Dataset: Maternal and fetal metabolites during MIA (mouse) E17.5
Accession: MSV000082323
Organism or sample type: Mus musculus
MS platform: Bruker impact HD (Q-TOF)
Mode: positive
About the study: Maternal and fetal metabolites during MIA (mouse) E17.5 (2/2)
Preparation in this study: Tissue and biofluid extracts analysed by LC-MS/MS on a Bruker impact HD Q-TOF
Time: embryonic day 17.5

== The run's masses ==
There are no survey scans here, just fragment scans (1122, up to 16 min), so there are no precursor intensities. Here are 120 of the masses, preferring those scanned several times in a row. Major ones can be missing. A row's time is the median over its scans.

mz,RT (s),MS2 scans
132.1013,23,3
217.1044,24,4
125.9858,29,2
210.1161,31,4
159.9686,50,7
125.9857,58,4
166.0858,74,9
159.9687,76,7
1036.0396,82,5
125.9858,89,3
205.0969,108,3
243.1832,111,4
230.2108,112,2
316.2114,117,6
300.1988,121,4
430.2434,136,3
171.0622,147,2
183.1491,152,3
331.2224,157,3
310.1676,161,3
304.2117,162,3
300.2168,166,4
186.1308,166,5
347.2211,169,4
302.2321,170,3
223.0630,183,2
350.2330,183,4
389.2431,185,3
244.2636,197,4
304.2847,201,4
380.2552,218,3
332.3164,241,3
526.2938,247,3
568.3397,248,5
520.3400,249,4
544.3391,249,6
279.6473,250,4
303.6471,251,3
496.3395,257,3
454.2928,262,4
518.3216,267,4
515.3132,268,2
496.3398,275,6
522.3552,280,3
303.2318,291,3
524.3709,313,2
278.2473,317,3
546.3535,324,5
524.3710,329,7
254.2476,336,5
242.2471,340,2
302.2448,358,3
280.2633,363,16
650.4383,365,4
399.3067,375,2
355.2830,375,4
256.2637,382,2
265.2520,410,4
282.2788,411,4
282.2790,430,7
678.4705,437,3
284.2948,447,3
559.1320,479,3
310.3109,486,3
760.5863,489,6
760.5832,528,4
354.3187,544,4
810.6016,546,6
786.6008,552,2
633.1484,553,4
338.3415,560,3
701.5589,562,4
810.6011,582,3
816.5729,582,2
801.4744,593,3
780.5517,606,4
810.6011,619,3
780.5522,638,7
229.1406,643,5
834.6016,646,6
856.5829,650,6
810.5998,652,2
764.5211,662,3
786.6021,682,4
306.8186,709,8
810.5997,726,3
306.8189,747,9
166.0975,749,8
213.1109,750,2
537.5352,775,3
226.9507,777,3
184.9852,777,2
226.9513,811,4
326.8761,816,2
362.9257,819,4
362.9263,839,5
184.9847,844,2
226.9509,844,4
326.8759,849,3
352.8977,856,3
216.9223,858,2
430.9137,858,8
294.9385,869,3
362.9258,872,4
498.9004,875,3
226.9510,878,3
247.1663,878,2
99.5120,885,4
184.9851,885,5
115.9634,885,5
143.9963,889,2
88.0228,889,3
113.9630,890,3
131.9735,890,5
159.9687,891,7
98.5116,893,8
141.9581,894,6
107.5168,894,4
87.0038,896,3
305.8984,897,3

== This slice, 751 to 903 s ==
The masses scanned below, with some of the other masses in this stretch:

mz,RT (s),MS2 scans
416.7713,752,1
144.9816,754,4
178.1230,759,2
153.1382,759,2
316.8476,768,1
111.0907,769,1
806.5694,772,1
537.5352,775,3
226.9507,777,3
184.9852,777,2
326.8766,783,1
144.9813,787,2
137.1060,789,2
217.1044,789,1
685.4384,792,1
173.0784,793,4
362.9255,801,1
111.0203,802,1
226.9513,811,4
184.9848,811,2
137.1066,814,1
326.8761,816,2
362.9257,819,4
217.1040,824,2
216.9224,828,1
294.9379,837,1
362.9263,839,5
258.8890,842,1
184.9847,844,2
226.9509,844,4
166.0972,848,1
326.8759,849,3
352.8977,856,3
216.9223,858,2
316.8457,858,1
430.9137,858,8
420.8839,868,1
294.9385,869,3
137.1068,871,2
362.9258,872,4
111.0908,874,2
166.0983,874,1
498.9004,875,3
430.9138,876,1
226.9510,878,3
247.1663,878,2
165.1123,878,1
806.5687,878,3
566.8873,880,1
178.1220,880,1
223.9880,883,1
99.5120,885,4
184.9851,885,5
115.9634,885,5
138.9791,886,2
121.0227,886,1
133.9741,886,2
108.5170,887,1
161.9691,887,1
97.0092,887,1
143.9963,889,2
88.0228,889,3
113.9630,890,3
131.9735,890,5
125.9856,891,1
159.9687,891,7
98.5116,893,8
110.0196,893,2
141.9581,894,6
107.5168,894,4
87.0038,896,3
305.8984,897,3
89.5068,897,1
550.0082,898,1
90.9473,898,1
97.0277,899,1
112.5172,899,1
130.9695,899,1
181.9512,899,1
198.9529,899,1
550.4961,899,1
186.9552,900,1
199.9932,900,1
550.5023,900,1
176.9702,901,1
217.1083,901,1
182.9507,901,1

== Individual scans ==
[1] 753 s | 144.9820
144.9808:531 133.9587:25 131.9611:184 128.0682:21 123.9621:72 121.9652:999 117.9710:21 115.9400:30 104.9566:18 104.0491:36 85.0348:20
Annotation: Reads as inorganic or metal-containing ion. Confidence 0.80.

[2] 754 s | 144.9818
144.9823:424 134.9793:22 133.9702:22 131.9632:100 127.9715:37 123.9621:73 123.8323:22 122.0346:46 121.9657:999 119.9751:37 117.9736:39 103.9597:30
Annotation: Reads as inorganic or metal-containing ion. Confidence 0.80.

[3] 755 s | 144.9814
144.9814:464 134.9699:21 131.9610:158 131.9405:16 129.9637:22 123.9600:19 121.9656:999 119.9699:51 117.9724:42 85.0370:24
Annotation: Reads as inorganic or metal-containing ion. Confidence 0.80.

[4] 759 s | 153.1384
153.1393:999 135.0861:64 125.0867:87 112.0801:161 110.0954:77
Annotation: Ion formula probably C9H17N2+.

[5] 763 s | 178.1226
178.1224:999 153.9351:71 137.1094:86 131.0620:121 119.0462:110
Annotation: Ion formula probably C11H16NO+. This scan alone may not settle the call.

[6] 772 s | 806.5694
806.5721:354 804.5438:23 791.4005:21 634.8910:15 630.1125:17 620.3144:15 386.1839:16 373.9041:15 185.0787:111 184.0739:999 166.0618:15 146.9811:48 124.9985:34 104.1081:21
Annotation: Likely formula C46H80NO8P ([M+H]+, ion C46H81NO8P+). Confidence 0.91.
Annotated peaks:
- 806.5721 precursor
- 184.0739 C5H15NO4P+

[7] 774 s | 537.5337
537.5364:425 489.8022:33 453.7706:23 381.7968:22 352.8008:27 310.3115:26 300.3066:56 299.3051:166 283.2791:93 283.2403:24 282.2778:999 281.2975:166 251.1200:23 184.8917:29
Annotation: Likely formula C34H68N2O2 ([M+H]+, ion C34H69N2O2+). Confidence 0.95.
Annotated peaks:
- 537.5364 precursor
- 299.3051 C18H39N2O+
- 282.2778 C18H36NO+
- 281.2975 C18H37N2+
Possible structures for C34H68N2O2 [M+H]+ (probability):
- N-[2-(hexadecanoylamino)ethyl]hexadecanamide, CCCCCCCCCCCCCCCC(=O)NCCNC(=O)CCCCCCCCCCCCCCC: 38%
- something else: 62%

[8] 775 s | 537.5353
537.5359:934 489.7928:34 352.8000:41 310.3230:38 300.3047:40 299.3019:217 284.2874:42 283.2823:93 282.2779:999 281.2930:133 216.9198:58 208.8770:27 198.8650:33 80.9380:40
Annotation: [M+H]+ of C34H68N2O2; a weak lead is N-[2-(hexadecanoylamino)ethyl]hexadecanamide, CCCCCCCCCCCCCCCC(=O)NCCNC(=O)CCCCCCCCCCCCCCC or something close to it. Confidence 0.52. Likely class: Fatty Acyls.
Annotated peaks:
- 537.5359 precursor
- 282.2779 C18H36NO+
- 281.2930 C18H37N2+
Possible structures for C34H68N2O2 [M+H]+ (probability):
- N-[2-(hexadecanoylamino)ethyl]hexadecanamide, CCCCCCCCCCCCCCCC(=O)NCCNC(=O)CCCCCCCCCCCCCCC: 40%
- something else: 60%

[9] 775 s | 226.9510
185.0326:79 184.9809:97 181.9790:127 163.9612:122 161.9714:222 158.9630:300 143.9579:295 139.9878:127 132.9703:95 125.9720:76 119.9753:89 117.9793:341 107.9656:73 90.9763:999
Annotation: Reads as salt cluster ion. This scan alone may not settle the call. Confidence 0.74.

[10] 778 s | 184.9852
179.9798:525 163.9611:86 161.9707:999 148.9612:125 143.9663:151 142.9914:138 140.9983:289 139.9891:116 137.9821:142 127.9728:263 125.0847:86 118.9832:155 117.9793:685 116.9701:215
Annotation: Reads as inorganic or metal-containing ion. Confidence 0.80.

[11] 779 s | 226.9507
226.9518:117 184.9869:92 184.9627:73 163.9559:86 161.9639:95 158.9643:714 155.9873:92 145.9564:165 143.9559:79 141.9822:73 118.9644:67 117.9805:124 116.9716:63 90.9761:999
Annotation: Reads as salt cluster ion. Confidence 0.80.

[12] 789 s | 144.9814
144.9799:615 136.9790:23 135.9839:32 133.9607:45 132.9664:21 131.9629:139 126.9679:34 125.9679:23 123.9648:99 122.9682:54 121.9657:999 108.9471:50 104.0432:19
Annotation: Reads as inorganic or metal-containing ion. Confidence 0.80.

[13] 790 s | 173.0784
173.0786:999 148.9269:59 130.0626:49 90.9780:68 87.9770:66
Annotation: Ion formula probably C6H14NaO4+.

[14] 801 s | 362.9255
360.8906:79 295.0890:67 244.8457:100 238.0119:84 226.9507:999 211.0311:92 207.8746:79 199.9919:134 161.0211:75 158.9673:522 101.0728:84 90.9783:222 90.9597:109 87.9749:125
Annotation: Reads as salt cluster ion. Confidence 0.80.

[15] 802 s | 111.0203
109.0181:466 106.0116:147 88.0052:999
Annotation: Ion formula probably C2H8O3P+.

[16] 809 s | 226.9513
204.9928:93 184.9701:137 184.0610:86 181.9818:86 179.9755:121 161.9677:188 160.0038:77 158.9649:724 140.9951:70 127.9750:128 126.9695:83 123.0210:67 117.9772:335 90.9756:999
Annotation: Reads as salt cluster ion. Confidence 0.80.

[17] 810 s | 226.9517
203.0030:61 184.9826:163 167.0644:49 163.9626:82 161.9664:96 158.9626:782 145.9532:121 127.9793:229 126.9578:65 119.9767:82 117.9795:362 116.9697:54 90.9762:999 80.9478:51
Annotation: Reads as salt cluster ion. Confidence 0.80.

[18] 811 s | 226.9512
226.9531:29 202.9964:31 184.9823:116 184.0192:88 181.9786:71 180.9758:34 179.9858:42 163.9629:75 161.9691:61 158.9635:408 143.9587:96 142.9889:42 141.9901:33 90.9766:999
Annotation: Reads as salt cluster ion. Confidence 0.80.

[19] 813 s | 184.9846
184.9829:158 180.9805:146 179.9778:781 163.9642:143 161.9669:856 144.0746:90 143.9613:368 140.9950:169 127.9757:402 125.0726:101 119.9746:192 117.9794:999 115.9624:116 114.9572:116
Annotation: Reads as inorganic or metal-containing ion. Confidence 0.80.

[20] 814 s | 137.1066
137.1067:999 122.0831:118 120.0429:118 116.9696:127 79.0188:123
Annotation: Ion formula probably C8H13N2+.

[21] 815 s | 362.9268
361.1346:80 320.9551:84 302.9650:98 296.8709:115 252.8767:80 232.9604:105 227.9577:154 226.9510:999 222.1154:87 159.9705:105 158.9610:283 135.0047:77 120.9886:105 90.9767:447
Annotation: Reads as salt cluster ion. Confidence 0.80.

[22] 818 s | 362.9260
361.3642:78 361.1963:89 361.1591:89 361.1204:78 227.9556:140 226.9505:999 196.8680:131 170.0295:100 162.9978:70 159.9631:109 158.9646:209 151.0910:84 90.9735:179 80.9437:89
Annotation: Reads as salt cluster ion. This scan alone may not settle the call. Confidence 0.78.

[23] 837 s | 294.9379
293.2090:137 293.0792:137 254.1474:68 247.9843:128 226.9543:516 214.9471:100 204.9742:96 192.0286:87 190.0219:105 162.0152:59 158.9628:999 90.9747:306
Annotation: Reads as salt cluster ion. Confidence 0.97.

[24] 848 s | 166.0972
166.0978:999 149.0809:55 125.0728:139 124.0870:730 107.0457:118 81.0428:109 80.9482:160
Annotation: Ion formula probably C8H12N3O+. This scan alone may not settle the call. Confidence 0.62.
Annotated peaks:
- 166.0978 precursor
- 124.0870 C6H10N3+ (loss of C2H2O)

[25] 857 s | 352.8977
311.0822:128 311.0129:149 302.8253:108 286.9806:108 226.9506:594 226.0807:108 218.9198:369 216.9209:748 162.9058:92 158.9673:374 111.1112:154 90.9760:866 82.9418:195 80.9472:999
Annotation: Reads as inorganic or metal-containing ion. Confidence 0.80.

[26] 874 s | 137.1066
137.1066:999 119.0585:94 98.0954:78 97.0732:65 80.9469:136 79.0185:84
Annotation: Ion formula probably C8H13N2+. This scan alone may not settle the call.

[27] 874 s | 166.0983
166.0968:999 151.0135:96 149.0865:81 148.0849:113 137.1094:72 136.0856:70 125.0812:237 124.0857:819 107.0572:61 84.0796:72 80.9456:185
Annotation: Candidate ion formulas, none certain: C8H12N3O+ 0.55. If right, neutral C8H11N3O, [M+H]+. Under C8H12N3O+: assigned ions: 136.0856 C7H10N3+, 124.0857 C6H10N3+, 84.0796 C5H10N+.

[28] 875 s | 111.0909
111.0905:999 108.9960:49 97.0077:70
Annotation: Ion formula probably C6H11N2+. This scan alone may not settle the call.

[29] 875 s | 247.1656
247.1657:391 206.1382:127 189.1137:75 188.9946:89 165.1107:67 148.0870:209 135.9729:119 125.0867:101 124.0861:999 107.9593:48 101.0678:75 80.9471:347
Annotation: Ion formula probably C12H19N6+. This scan alone may not settle the call. Confidence 0.72.
Annotated peaks:
- 247.1657 precursor
- 189.1137 C10H13N4+ (loss of C2H6N2)
- 148.0870 C8H10N3+ (loss of C4H9N3)
- 124.0861 C6H10N3+

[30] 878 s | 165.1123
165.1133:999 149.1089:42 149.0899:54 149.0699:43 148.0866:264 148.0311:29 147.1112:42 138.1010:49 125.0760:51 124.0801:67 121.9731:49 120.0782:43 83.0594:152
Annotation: Ion formula probably C8H13N4+. This scan alone may not settle the call.

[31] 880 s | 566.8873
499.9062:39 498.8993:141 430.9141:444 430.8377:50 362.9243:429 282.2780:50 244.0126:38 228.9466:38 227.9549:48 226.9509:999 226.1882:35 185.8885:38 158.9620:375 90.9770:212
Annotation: Reads as salt cluster ion. Confidence 0.80.

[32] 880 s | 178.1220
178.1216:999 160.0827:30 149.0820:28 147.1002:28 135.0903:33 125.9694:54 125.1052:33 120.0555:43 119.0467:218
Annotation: Ion formula C11H16NO+; adduct and structure open. This scan alone may not settle the call.

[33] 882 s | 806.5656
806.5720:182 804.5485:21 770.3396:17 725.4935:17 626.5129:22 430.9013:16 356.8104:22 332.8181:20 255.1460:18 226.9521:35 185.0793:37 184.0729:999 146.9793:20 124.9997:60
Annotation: Likely formula C46H80NO8P ([M+H]+, ion C46H81NO8P+). Confidence 0.90.
Annotated peaks:
- 806.5720 precursor
- 184.0729 C5H15NO4P+
- 124.9997 C2H6O4P+

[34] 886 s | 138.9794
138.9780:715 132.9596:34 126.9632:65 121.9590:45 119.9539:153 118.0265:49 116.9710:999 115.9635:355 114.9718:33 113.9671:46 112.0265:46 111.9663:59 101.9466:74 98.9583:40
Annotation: Reads as inorganic or metal-containing ion. Confidence 0.80.

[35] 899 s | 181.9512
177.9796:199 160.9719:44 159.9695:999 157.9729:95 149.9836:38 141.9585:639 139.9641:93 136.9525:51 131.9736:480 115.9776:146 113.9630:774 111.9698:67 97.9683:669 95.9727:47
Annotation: Reads as inorganic or metal-containing ion. Confidence 0.80.

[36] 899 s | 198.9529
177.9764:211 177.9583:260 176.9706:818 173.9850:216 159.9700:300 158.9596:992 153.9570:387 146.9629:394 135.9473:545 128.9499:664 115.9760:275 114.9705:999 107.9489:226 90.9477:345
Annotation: Ion formula probably CH6NaO6P2+. Another ion of the same compound would help confirm this. Some main peaks are unassigned, so the spectrum may be mixed.

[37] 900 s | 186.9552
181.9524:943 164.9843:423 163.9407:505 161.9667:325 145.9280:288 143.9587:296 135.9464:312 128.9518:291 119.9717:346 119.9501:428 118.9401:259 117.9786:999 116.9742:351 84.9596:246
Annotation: Reads as inorganic or metal-containing ion. Confidence 0.80.

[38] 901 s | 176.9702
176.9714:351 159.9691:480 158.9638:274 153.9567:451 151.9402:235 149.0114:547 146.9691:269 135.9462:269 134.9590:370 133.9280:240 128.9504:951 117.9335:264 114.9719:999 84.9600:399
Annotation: Ion formula probably CH7O6P2+. This scan alone may not settle the call. Some main peaks are unassigned, so the spectrum may be mixed.

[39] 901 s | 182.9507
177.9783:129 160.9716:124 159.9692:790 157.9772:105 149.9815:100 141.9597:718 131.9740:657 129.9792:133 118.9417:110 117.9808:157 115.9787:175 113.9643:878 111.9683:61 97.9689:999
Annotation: Reads as inorganic or metal-containing ion. Confidence 0.80.

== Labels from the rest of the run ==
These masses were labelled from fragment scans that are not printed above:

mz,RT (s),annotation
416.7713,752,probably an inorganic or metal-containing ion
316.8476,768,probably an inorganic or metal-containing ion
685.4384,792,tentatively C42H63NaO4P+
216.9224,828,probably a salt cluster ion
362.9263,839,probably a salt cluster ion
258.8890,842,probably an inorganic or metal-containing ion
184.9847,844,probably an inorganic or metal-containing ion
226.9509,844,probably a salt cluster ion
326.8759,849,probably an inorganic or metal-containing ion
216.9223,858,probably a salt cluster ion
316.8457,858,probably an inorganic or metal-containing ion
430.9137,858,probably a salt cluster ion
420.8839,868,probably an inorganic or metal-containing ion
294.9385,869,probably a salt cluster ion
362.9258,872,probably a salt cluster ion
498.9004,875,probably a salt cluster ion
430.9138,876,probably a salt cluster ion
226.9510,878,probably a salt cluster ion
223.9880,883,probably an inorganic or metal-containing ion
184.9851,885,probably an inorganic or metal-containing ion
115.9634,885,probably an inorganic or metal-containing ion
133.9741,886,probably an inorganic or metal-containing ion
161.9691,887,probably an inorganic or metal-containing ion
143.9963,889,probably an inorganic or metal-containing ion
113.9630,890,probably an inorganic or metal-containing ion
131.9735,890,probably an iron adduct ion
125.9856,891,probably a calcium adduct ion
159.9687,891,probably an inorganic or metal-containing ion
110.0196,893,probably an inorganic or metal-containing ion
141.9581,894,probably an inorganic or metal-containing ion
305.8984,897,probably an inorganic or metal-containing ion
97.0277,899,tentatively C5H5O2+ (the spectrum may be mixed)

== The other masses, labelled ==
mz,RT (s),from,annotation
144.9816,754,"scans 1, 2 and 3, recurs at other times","probably an inorganic or metal-containing ion (perhaps background, or a peak's tail)"
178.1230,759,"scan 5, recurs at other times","tentatively C11H16NO+ (perhaps background, or a peak's tail)"
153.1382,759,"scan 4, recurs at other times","tentatively C9H17N2+ (perhaps background, or a peak's tail)"
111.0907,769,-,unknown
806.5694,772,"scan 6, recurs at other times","probably C46H80NO8P [M+H]+ (perhaps background, or a peak's tail)"
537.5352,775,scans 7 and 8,"tentatively N-[2-(hexadecanoylamino)ethyl]hexadecanamide or an isomer, C34H68N2O2 [M+H]+, usually a lab contaminant"
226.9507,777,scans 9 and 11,probably a salt cluster ion
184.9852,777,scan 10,probably an inorganic or metal-containing ion
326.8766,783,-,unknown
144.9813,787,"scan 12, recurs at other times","probably an inorganic or metal-containing ion (perhaps background, or a peak's tail)"
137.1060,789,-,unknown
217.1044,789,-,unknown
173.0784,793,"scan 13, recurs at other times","tentatively C6H14NaO4+ (perhaps background, or a peak's tail)"
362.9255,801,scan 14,probably a salt cluster ion
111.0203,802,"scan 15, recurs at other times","tentatively C2H8O3P+ (perhaps background, or a peak's tail)"
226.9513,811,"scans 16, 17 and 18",probably a salt cluster ion
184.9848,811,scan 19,probably an inorganic or metal-containing ion
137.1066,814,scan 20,tentatively C8H13N2+
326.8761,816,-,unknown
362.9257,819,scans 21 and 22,probably a salt cluster ion
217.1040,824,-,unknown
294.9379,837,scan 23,probably a salt cluster ion
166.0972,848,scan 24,tentatively C8H12N3O+
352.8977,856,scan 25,probably an inorganic or metal-containing ion
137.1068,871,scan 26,tentatively C8H13N2+
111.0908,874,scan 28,tentatively C6H11N2+
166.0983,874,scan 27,unknown
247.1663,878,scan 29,tentatively C12H19N6+
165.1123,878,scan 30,tentatively C8H13N4+
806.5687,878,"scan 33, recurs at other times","probably C46H80NO8P [M+H]+ (perhaps background, or a peak's tail)"
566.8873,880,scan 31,probably a salt cluster ion
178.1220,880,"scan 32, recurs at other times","probably C11H16NO+ (perhaps background, or a peak's tail)"
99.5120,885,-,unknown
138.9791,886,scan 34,probably an inorganic or metal-containing ion
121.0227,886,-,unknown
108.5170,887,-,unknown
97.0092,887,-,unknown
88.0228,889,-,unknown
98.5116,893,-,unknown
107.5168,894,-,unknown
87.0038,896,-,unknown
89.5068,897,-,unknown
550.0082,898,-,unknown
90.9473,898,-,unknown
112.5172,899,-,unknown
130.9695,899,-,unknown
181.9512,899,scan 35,probably an inorganic or metal-containing ion
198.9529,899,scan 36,tentatively CH6NaO6P2+ (the spectrum may be mixed)
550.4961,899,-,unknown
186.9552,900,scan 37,probably an inorganic or metal-containing ion
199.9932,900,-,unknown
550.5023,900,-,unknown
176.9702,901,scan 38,tentatively CH7O6P2+ (the spectrum may be mixed)
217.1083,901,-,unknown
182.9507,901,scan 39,probably an inorganic or metal-containing ion